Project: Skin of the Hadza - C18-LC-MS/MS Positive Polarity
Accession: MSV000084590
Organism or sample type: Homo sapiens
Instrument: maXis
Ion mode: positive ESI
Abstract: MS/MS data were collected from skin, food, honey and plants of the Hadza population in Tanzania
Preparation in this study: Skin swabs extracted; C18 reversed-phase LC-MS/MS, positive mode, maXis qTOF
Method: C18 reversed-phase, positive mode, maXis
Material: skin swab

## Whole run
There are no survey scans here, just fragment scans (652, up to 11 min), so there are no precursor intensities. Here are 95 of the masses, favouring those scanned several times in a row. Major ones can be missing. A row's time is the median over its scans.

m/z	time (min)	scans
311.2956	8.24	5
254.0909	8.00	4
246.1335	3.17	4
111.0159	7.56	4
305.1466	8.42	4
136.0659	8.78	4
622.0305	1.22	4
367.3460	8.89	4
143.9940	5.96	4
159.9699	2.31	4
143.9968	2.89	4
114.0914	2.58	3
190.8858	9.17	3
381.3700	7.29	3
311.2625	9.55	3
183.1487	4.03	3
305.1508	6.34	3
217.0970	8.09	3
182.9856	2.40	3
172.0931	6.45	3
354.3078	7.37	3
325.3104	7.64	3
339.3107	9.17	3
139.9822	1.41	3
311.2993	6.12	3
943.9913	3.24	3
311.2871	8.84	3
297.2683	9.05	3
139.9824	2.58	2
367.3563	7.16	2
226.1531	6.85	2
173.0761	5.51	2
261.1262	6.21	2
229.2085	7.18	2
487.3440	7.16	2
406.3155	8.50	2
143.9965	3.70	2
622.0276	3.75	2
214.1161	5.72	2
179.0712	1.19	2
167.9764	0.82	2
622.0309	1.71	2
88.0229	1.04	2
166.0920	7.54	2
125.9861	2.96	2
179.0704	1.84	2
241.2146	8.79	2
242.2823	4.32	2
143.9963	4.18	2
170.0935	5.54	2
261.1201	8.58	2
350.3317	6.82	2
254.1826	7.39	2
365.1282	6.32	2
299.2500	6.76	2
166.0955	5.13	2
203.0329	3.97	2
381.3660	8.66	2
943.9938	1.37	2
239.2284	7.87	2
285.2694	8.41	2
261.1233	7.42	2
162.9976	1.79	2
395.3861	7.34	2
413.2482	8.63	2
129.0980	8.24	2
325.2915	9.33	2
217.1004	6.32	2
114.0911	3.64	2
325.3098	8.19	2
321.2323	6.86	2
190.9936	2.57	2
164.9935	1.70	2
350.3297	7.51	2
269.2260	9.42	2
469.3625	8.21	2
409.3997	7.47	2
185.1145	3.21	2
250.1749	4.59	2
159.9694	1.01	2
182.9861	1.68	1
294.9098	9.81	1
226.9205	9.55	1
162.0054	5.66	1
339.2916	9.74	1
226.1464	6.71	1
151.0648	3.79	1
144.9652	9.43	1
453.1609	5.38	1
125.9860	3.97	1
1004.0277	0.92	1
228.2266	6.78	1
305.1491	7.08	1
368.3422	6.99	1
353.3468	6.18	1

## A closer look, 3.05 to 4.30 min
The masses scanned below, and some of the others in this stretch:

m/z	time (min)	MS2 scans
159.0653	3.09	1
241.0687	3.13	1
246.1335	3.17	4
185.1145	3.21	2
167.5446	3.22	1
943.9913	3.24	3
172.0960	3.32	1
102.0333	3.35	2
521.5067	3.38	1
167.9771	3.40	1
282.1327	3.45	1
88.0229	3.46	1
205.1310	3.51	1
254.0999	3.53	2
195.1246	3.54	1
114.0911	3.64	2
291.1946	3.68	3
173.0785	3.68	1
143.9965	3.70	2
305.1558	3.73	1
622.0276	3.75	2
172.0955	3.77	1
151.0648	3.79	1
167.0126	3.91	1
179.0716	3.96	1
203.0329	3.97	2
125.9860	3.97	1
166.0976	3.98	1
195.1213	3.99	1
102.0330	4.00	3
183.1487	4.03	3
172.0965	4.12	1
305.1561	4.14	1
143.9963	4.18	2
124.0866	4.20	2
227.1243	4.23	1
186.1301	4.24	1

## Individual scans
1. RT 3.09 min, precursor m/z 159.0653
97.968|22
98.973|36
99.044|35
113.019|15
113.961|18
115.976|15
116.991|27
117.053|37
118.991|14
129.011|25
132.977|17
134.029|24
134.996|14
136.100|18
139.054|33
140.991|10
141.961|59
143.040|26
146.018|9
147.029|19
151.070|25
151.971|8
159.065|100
Tentative composition C7H11O4+. A better scan would help confirm this. Some main peaks are unassigned, so the spectrum may be mixed.

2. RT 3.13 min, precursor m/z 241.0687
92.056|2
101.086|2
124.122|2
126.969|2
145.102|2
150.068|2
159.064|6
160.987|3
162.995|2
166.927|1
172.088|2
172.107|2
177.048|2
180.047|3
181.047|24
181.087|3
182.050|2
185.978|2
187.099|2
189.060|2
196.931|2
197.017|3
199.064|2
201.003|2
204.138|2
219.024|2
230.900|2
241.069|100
Tentative composition C9H14NaO6+. Estimated probability 0.87.
Peak formulas, by exact mass: 159.064 C5H12NaO4+ (C4H2O2 lost); 181.047 C7H10NaO4+ (C2H4O2 lost); 241.069 C9H14NaO6+ precursor
Chance of each structure for C9H14O6 [M+Na]+: triacetin, CC(=O)OCC(COC(C)=O)OC(C)=O 0.34; dimethyl 3-acetyloxypentanedioate, COC(=O)CC(CC(=O)OC)OC(C)=O 0.04; none of these 0.62

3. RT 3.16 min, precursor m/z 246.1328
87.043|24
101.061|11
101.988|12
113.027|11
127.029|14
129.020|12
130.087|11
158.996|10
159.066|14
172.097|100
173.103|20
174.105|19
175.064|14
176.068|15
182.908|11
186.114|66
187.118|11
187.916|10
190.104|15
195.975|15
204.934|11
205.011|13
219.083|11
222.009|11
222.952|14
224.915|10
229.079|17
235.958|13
Tentative composition C11H20NO5+. A better scan would help confirm this.

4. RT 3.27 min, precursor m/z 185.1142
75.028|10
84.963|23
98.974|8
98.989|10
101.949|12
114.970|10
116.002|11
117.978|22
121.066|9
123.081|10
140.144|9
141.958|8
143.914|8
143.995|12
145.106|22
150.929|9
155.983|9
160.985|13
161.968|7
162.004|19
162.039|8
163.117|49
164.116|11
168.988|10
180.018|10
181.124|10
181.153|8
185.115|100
No confident match or formula.

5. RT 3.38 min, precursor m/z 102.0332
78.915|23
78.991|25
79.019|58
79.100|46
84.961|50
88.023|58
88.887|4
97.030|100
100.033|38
Unassigned.

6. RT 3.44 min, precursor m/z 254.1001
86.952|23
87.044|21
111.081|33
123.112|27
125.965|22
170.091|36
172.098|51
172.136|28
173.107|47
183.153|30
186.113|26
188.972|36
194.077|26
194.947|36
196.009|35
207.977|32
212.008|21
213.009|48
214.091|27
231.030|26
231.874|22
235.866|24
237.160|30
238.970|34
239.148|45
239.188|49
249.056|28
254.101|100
Tentative composition C10H17NNaO5+. Another ion of the same compound would help confirm this. Some main peaks are unassigned, so the spectrum may be mixed.

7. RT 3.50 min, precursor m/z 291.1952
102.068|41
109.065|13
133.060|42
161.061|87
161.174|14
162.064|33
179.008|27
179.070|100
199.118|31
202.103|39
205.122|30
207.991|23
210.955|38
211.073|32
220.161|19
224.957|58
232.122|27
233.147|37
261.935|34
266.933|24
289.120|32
Tentatively Octinoxate, CCCCC(CC)COC(=O)C=Cc1ccc(OC)cc1 or a related isomer (C18H26O3, [M+H]+). Some main peaks are unassigned, so the spectrum may be mixed.

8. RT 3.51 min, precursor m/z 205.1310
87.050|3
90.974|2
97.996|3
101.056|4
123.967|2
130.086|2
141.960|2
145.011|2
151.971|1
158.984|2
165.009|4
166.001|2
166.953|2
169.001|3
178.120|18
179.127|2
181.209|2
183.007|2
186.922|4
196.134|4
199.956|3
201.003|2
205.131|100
The ion is C10H18N2NaO+. Another ion of the same compound would help confirm this.

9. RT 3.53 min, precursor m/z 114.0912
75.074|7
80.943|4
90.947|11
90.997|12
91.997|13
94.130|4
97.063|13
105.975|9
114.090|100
Tentative composition C6H12NO+.

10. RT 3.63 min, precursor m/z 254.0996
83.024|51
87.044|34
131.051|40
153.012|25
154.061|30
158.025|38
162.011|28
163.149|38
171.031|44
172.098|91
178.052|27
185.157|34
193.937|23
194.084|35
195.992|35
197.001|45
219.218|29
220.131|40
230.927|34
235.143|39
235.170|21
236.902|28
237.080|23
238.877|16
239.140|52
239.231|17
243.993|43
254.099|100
Tentative composition C10H17NNaO5+. Another ion of the same compound would help confirm this. Some main peaks are unassigned, so the spectrum may be mixed.

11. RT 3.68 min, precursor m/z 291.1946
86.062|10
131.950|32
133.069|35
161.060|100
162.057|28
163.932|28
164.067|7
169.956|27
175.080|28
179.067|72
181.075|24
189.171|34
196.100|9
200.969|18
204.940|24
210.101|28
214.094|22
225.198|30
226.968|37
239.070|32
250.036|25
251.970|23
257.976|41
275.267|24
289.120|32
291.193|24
[M+H]+ of C18H26O3; probably Octinoxate, CCCCC(CC)COC(=O)C=Cc1ccc(OC)cc1 or a near isomer. Some main peaks are unassigned, so the spectrum may be mixed.

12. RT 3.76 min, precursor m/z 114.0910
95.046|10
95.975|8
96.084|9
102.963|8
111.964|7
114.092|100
Tentative composition C6H12NO+.

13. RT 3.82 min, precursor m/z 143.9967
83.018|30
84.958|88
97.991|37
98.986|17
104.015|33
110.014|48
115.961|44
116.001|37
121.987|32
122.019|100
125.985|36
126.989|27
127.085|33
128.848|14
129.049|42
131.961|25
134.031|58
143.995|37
Reads as inorganic or metal-containing ion. A better scan would help confirm this. Estimated probability 0.52.

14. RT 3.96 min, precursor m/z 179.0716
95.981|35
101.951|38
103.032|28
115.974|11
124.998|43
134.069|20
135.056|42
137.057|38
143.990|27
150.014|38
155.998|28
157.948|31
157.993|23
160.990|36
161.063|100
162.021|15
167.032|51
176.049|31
Tentative composition C10H11O3+. A better scan would help confirm this. Some main peaks are unassigned, so the spectrum may be mixed.

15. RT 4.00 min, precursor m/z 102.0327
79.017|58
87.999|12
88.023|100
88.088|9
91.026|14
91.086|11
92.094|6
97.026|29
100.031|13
Not annotated.

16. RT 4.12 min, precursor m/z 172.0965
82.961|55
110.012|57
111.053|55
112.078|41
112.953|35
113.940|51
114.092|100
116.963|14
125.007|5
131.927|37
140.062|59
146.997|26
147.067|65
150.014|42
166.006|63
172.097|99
Tentative composition C8H14NO3+. A better scan would help confirm this. Some main peaks are unassigned, so the spectrum may be mixed.

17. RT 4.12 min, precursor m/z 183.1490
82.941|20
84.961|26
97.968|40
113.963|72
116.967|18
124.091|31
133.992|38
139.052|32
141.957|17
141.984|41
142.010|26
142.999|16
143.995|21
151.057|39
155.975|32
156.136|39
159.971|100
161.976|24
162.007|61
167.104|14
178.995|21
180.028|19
Tentative composition C10H19N2O+. The call may need more than this one scan. Some main peaks are unassigned, so the spectrum may be mixed.

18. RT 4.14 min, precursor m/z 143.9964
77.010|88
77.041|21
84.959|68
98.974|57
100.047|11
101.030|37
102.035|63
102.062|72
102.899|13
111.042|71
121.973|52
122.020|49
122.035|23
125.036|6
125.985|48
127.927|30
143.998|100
Reads as inorganic or metal-containing ion. A better scan would help confirm this. Estimated probability 0.72.

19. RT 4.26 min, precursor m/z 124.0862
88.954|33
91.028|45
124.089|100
Tentative composition C6H10N3+. A better scan would help confirm this.

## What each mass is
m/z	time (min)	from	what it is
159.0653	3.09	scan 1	tentatively C7H11O4+ (the spectrum may be mixed)
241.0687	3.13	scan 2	tentatively C9H14NaO6+
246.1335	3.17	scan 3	tentatively C11H20NO5+
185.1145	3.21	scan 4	unknown
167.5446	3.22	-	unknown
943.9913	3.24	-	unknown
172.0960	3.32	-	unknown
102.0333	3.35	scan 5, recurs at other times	unknown (perhaps background, or a peak's tail)
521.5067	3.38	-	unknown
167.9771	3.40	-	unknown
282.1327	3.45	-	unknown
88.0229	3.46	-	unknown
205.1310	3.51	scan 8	probably C10H18N2NaO+
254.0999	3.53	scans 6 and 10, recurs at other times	tentatively C10H17NNaO5+ (the spectrum may be mixed) (perhaps background, or a peak's tail)
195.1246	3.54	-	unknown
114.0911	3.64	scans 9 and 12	tentatively C6H12NO+
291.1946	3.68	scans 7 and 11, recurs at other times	likely Octinoxate or an isomer, C18H26O3 [M+H]+ (the spectrum may be mixed), usually a lab contaminant (perhaps background, or a peak's tail)
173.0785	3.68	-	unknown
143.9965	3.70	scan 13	probably an inorganic or metal-containing ion
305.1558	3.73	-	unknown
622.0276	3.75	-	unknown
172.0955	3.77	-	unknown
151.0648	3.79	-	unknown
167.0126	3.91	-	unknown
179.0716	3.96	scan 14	tentatively C10H11O3+ (the spectrum may be mixed)
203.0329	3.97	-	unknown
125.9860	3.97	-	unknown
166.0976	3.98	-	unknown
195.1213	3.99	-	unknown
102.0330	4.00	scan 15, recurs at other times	unknown (perhaps background, or a peak's tail)
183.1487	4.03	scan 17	tentatively C10H19N2O+ (the spectrum may be mixed)
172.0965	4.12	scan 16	tentatively C8H14NO3+ (the spectrum may be mixed)
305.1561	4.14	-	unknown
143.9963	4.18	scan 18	probably an inorganic or metal-containing ion
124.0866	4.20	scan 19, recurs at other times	tentatively C6H10N3+ (perhaps background, or a peak's tail)
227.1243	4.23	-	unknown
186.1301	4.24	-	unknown